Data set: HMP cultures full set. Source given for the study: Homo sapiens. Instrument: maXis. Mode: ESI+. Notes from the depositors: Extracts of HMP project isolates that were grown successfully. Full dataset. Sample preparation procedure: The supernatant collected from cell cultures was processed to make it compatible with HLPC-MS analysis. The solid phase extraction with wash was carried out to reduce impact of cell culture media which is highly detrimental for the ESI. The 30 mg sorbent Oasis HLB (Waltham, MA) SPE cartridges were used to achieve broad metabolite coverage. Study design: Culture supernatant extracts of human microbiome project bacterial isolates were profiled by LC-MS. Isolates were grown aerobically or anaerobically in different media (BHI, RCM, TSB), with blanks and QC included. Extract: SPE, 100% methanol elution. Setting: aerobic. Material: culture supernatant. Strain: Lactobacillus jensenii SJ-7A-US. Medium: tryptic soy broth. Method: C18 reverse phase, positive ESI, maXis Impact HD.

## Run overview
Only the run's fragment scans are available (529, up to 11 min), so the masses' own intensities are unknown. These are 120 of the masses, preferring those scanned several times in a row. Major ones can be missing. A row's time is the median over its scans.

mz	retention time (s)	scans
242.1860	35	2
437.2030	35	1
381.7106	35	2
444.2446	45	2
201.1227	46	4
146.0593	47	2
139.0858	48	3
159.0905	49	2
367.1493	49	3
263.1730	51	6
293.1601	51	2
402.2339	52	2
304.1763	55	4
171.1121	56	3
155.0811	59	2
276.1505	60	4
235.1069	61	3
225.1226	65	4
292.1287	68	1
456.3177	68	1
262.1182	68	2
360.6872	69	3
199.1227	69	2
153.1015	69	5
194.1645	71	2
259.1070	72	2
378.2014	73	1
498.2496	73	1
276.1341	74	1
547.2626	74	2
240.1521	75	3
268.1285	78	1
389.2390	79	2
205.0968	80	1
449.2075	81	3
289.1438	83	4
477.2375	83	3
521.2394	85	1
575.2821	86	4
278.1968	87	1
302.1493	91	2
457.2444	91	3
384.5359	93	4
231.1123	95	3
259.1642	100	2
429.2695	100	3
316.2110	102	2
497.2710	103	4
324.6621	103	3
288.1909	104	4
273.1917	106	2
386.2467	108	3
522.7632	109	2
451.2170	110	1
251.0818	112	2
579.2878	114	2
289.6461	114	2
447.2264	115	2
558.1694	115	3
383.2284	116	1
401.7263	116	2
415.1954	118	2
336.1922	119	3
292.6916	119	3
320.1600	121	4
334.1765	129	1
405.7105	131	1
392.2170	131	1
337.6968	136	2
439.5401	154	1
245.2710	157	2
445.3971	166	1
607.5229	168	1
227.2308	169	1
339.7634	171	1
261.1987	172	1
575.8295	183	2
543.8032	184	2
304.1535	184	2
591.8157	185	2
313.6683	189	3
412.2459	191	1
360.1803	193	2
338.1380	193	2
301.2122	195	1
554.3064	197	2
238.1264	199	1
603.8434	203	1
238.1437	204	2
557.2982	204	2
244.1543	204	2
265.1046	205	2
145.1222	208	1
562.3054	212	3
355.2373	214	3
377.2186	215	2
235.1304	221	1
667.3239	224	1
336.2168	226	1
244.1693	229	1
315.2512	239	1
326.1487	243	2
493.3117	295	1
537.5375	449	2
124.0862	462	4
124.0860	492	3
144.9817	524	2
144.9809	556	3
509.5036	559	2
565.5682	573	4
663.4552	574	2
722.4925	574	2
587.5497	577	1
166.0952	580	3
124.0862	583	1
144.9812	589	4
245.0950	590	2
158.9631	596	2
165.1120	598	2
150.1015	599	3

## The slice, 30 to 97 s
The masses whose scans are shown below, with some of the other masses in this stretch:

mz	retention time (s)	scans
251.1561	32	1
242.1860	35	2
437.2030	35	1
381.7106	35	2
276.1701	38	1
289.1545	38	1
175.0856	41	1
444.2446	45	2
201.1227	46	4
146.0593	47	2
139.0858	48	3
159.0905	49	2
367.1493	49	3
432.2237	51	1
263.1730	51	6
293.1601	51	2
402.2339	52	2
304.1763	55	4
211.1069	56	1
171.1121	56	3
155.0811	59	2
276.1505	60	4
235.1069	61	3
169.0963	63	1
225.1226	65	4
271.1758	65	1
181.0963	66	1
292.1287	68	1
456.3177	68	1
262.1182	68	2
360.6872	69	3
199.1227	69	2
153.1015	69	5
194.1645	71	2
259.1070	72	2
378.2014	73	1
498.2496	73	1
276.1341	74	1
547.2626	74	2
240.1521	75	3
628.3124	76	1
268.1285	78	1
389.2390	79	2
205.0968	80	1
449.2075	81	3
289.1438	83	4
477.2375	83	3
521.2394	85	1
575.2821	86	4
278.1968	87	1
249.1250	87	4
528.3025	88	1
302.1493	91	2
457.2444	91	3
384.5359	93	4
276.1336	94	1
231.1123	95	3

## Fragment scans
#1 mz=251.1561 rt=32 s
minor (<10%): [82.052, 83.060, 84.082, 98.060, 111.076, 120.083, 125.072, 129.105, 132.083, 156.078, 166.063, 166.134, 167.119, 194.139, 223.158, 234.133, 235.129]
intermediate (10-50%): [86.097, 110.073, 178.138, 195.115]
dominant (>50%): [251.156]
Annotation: By mass alone: 84.082 C5H10N+, 83.060 C4H7N2+.

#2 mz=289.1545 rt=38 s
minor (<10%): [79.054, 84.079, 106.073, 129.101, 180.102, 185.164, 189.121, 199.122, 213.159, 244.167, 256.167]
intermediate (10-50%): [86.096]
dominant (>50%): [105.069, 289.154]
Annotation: Ion formula probably C16H21N2O3+.
Assigned peaks: 289.154 precursor; 199.122 C13H15N2+; 180.102 C10H14NO2+; 129.101 C6H13N2O+; 105.069 C8H9+; 86.096 C5H12N+; 79.054 C6H7+

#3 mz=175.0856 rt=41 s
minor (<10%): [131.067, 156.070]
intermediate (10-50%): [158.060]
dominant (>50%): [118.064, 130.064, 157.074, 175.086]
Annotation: Ion C10H11N2O+, likely [M+H]+ of C10H10N2O; structure open.
Assigned peaks: 175.086 precursor; 158.060 C10H8NO+; 130.064 C9H8N+; 118.064 C8H8N+
Chance of each structure for C10H10N2O [M+H]+: 0.33 2-amino-1-(1H-indol-3-yl)ethanone, NCC(=O)c1c[nH]c2ccccc12; 0.67 something else

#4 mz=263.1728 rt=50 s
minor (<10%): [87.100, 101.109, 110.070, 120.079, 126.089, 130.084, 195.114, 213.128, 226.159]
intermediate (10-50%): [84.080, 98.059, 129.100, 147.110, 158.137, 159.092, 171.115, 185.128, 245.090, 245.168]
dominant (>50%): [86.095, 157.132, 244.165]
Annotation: By mass alone: 86.095 C5H12N+, 84.080 C5H10N+.

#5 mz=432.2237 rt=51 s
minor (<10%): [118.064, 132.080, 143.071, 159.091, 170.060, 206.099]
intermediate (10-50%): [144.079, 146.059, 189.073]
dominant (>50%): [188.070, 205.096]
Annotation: Tentatively CC(C)CC(NC(=O)C(N)CC(N)=O)C(=O)NC(Cc1c[nH]c2ccccc12)C(=O)O or a related isomer (C21H29N5O5, [M+H]+).
Assigned peaks: 205.096 C11H13N2O2+; 188.070 C11H10NO2+; 170.060 C11H8NO+; 159.091 C10H11N2+; 146.059 C9H8NO+; 144.079 C10H10N+; 143.071 C7H11O3+; 132.080 C9H10N+; 118.064 C8H8N+
Chance of each structure for C21H29N5O5 [M+H]+: 0.23 CC(C)CC(NC(=O)C(N)CC(N)=O)C(=O)NC(Cc1c[nH]c2ccccc12)C(=O)O; 0.07 CCC(C)C(NC(=O)C(N)CC(N)=O)C(=O)NC(Cc1c[nH]c2ccccc12)C(=O)O; 0.70 something else

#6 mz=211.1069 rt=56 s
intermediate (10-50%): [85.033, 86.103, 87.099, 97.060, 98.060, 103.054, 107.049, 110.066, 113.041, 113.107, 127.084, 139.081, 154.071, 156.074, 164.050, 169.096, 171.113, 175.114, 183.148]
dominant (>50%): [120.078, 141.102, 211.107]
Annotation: Ion C10H15N2O3+, likely [M+H]+ of C10H14N2O3; structure open. Likely class: Carboxylic acids and derivatives. A better scan would help confirm this.
Assigned peaks: 211.107 precursor; 169.096 C8H13N2O2+; 141.102 C7H13N2O+; 113.107 C6H13N2+; 107.049 C7H7O+; 103.054 C8H7+; 98.060 C5H8NO+

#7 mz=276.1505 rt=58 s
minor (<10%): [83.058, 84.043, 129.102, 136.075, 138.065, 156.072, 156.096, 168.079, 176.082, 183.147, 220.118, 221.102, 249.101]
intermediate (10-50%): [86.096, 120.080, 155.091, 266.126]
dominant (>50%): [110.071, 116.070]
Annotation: By mass alone: 120.080 C8H10N+, 86.096 C5H12N+.

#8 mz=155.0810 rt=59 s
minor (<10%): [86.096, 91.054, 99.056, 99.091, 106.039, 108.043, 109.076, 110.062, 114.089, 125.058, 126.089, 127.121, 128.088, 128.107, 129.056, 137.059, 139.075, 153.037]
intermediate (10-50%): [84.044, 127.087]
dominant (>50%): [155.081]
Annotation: Ion C7H11N2O2+, likely [M+H]+ of C7H10N2O2; structure open.
Assigned peaks: 155.081 precursor; 127.087 C6H11N2O+; 109.076 C6H9N2+; 108.043 C6H6NO+; 99.091 C5H11N2+; 99.056 C4H7N2O+; 84.044 C4H6NO+

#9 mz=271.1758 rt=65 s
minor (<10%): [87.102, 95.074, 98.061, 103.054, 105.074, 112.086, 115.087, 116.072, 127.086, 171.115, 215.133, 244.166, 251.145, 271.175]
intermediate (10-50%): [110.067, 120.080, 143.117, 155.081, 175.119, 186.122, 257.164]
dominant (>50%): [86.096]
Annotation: By mass alone: 120.080 C8H10N+, 115.087 C5H11N2O+, 103.054 C8H7+, 98.061 C5H8NO+, 86.096 C5H12N+. Formula candidates: C12H23N4O3+ 0.16.

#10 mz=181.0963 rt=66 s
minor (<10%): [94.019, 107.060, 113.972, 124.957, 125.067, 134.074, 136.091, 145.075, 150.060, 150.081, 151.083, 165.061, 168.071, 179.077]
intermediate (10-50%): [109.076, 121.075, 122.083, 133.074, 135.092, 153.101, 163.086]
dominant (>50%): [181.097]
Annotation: Composition C9H13N2O2+; not identified further.
Assigned peaks: 181.097 precursor; 163.086 C9H11N2O+; 153.101 C8H13N2O+; 145.075 C9H9N2+; 135.092 C8H11N2+; 122.083 C7H10N2+•; 121.075 C7H9N2+; 109.076 C6H9N2+; 107.060 C6H7N2+

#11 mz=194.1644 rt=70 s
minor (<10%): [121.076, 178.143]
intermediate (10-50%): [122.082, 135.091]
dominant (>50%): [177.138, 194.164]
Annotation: Ion formula probably C11H20N3+. A better scan would help confirm this.
Assigned peaks: 194.164 precursor; 177.138 C11H17N2+; 135.091 C8H11N2+; 121.076 C7H9N2+

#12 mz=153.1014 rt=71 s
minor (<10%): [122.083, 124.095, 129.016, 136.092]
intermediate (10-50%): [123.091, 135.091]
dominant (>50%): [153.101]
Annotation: Ion C8H13N2O+, likely [M+H]+ of C8H12N2O; structure open.
Assigned peaks: 153.101 precursor; 135.091 C8H11N2+; 123.091 C7H11N2+; 122.083 C7H10N2+•

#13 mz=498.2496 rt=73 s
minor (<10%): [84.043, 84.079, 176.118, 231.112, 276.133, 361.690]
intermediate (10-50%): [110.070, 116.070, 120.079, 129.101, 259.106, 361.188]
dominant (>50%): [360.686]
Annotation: By mass alone: 116.070 C5H10NO2+, 84.079 C5H10N+.

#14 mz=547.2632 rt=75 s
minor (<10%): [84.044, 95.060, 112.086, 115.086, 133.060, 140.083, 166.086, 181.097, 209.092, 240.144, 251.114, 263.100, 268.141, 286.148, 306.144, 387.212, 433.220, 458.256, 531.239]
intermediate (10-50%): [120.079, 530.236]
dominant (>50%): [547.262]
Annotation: Ion C24H35N8O7+, likely [M+H]+ of C24H34N8O7; structure open.
Assigned peaks: 547.262 precursor; 530.236 C24H32N7O7+; 433.220 C20H29N6O5+; 268.141 C11H18N5O3+; 209.092 C10H13N2O3+; 181.097 C9H13N2O2+; 166.086 C9H12NO2+; 133.060 C4H9N2O3+; 120.079 C8H10N+; 115.086 C5H11N2O+; 112.086 C5H10N3+; 95.060 C5H7N2+; 84.044 C4H6NO+
Chance of each structure for C24H34N8O7 [M+H]+: 0.17 N=C(N)NCCCC(NC(=O)C1CCC(=O)N1)C(=O)NC(Cc1ccccc1)C(=O)NC(CC(N)=O)C(=O)O (in silico); 0.83 something else

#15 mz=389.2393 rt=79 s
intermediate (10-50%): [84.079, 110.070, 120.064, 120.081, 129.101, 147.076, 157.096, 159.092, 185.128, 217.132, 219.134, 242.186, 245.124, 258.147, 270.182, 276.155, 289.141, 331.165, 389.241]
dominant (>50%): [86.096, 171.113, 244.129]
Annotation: Ion C17H33N4O6+, likely [M+H]+ of C17H32N4O6; structure open. Likely class: Polypeptides.
Assigned peaks: 389.241 precursor; 289.141 C15H19N3O3+•; 276.155 C11H22N3O5+; 258.147 C16H20NO2+; 245.124 C9H17N4O4+; 244.129 C10H18N3O4+; 242.186 C12H24N3O2+; 219.134 C9H19N2O4+; 185.128 C9H17N2O2+; 171.113 C8H15N2O2+; 159.092 C10H11N2+; 157.096 C7H13N2O2+; 147.076 C5H11N2O3+; 129.101 C6H13N2O+; 120.081 C8H10N+; 120.064 C4H10NO3+; 110.070 C5H8N3+; 86.096 C5H12N+; 84.079 C5H10N+

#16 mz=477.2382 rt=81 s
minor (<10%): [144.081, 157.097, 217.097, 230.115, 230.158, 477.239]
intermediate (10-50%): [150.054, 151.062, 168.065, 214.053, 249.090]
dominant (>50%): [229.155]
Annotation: Ion C20H37N4O7S+, likely [M+H]+ of C20H36N4O7S; structure open. Likely class: Polypeptides.
Assigned peaks: 477.239 precursor; 229.155 C11H21N2O3+; 217.097 C12H13N2O2+; 214.053 C9H12NO3S+; 168.065 C8H10NO3+; 157.097 C7H13N2O2+; 150.054 C8H8NO2+; 144.081 C10H10N+
Chance of each structure for C20H36N4O7S [M+H]+: 0.08 CCC(C)C(NC(=O)C1CCCN1C(=O)C(CCS(C)=O)NC(=O)C(N)C(C)O)C(=O)O (in silico); 0.03 CC(C)CC(NC(=O)C1CCCN1C(=O)C(CCS(C)=O)NC(=O)C(N)C(C)O)C(=O)O (in silico); 0.89 something else

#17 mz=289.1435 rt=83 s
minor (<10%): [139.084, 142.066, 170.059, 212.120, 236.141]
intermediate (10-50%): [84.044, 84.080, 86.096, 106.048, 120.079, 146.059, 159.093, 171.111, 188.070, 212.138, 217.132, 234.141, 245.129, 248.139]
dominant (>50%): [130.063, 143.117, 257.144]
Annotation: By mass alone: 142.066 C10H8N+, 86.096 C5H12N+, 84.080 C5H10N+, 84.044 C4H6NO+.

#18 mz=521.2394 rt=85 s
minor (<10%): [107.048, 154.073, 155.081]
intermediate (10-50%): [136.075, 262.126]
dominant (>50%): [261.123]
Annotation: Composition C28H33N4O6+; not identified further. Likely class: Carboxylic acids and derivatives.
Assigned peaks: 261.123 C14H17N2O3+; 155.081 C7H11N2O2+; 136.075 C8H10NO+; 107.048 C7H7O+

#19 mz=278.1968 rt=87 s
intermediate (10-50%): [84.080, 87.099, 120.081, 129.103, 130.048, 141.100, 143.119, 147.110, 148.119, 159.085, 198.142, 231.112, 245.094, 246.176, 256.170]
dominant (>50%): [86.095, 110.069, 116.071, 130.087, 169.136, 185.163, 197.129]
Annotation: By mass alone: 143.119 C7H15N2O+, 130.087 C6H12NO2+, 116.071 C5H10NO2+, 84.080 C5H10N+.

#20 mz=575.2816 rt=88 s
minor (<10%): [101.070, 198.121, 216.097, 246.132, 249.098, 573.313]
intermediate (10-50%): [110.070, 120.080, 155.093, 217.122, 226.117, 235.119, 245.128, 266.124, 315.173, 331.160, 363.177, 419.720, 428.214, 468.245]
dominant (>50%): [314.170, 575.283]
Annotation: [M+H]+ of C27H38N6O8; probably NC(=O)CCC(NC(=O)C1CCCN1C(=O)C1CCCN1C(=O)C(N)Cc1ccccc1)C(=O)NC(CO)C(=O)O or a near isomer. Likely class: Polypeptides.
Assigned peaks: 575.283 precursor; 331.160 C13H23N4O6+; 314.170 C14H24N3O5+; 245.128 C14H17N2O2+; 235.119 C11H15N4O2+; 226.117 C10H16N3O3+; 217.122 C14H17O2+; 216.097 C8H14N3O4+; 155.093 C6H11N4O+; 120.080 C8H10N+; 110.070 C5H8N3+; 101.070 C4H9N2O+

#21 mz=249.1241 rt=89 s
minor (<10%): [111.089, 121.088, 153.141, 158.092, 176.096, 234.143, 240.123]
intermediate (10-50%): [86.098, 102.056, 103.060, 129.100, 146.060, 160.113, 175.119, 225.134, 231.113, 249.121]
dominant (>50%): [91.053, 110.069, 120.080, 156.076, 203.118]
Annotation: Ion formula probably C13H17N2O3+. May be an in-source fragment.
Assigned peaks: 249.121 precursor; 231.113 C13H15N2O2+; 203.118 C12H15N2O+; 146.060 C9H8NO+; 120.080 C8H10N+; 91.053 C7H7+

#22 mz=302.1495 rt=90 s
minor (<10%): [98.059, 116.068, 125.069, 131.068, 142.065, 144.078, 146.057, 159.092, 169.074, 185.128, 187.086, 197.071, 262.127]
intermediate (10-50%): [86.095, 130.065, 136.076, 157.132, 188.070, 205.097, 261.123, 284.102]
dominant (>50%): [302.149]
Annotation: Composition C16H20N3O3+; not identified further. Likely class: Carboxylic acids and derivatives.
Assigned peaks: 302.149 precursor; 261.123 C14H17N2O3+; 205.097 C11H13N2O2+; 197.071 C12H9N2O+; 188.070 C11H10NO2+; 187.086 C11H11N2O+; 169.074 C8H11NO3+•; 159.092 C10H11N2+; 142.065 C10H8N+; 136.076 C8H10NO+; 130.065 C9H8N+; 98.059 C5H8NO+

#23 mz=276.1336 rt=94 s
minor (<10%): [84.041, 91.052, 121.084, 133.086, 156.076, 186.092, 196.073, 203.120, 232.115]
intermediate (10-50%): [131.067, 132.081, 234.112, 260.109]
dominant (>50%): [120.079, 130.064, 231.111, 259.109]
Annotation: [M+H]+ of C14H17N3O3; probably Cyclo(S-Phe-S-Gln), NC(=O)CCC1NC(=O)C(Cc2ccccc2)NC1=O or a near isomer. Likely class: Carboxylic acids and derivatives.
Assigned peaks: 259.109 C14H15N2O3+; 234.112 C13H16NO3+; 231.111 C13H15N2O2+; 186.092 C12H12NO+; 156.076 C6H10N3O2+; 132.081 C9H10N+; 130.064 C9H8N+; 120.079 C8H10N+

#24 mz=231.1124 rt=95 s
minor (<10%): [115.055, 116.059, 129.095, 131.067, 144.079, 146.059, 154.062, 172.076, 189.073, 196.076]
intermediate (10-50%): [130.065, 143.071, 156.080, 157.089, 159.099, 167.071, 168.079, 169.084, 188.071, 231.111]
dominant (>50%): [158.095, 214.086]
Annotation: [M+H]+ of C13H14N2O2. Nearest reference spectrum Tetrahydroharman-3-carboxylic acid, CC1NC(C(=O)O)Cc2c1[nH]c1ccccc21; the fit is partial, so an isomer is as likely.
Assigned peaks: 231.111 precursor; 214.086 C13H12NO2+; 196.076 C13H10NO+; 188.071 C11H10NO2+; 172.076 C11H10NO+; 168.079 C12H10N+; 158.095 C11H12N+; 157.089 C11H11N+•; 156.080 C11H10N+; 146.059 C9H8NO+; 144.079 C10H10N+; 130.065 C9H8N+

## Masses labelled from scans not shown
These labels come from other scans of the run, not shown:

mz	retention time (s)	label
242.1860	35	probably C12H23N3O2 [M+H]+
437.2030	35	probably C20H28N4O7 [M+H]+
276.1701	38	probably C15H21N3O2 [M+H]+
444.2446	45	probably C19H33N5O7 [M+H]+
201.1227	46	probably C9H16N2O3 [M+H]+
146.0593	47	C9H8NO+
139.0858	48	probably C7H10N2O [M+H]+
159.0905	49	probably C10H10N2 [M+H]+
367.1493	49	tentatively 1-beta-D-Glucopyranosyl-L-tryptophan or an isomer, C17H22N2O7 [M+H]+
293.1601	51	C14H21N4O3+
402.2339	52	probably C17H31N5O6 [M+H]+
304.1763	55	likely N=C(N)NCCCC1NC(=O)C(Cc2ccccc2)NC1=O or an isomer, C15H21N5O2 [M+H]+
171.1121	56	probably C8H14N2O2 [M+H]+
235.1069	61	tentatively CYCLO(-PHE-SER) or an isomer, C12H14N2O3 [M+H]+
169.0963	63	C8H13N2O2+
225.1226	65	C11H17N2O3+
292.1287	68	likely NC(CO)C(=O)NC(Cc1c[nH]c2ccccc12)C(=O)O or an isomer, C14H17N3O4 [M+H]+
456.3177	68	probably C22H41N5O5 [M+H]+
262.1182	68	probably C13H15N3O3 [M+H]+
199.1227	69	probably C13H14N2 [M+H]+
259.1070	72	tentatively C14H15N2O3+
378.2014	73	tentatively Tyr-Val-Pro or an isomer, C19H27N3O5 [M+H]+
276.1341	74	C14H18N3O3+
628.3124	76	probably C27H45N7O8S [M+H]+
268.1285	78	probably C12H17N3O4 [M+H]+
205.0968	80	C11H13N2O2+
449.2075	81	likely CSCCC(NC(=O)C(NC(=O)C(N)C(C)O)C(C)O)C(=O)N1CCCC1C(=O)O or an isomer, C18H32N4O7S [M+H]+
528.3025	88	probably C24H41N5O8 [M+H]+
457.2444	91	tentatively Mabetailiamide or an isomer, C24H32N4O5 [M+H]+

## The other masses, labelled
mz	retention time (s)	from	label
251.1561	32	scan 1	unknown
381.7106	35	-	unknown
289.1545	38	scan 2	tentatively C16H21N2O3+
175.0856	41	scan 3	probably C10H10N2O [M+H]+
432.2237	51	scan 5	tentatively CC(C)CC(NC(=O)C(N)CC(N)=O)C(=O)NC(Cc1c[nH]c2ccccc12)C(=O)O or an isomer, C21H29N5O5 [M+H]+
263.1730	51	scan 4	unknown
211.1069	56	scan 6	probably C10H14N2O3 [M+H]+
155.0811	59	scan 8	probably C7H10N2O2 [M+H]+
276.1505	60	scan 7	unknown
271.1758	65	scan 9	unknown
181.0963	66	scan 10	C9H13N2O2+
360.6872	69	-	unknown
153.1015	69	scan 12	probably C8H12N2O [M+H]+
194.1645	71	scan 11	tentatively C11H20N3+
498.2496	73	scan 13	unknown
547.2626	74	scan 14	probably C24H34N8O7 [M+H]+
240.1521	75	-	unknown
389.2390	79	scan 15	probably C17H32N4O6 [M+H]+
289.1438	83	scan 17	unknown
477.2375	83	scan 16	probably C20H36N4O7S [M+H]+
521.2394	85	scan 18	C28H33N4O6+
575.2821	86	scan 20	likely NC(=O)CCC(NC(=O)C1CCCN1C(=O)C1CCCN1C(=O)C(N)Cc1ccccc1)C(=O)NC(CO)C(=O)O or an isomer, C27H38N6O8 [M+H]+
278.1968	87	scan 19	unknown
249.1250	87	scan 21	tentatively C13H17N2O3+
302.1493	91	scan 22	C16H20N3O3+
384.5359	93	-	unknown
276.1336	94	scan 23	likely Cyclo(S-Phe-S-Gln) or an isomer, C14H17N3O3 [M+H]+
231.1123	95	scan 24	tentatively Tetrahydroharman-3-carboxylic acid or an isomer, C13H14N2O2 [M+H]+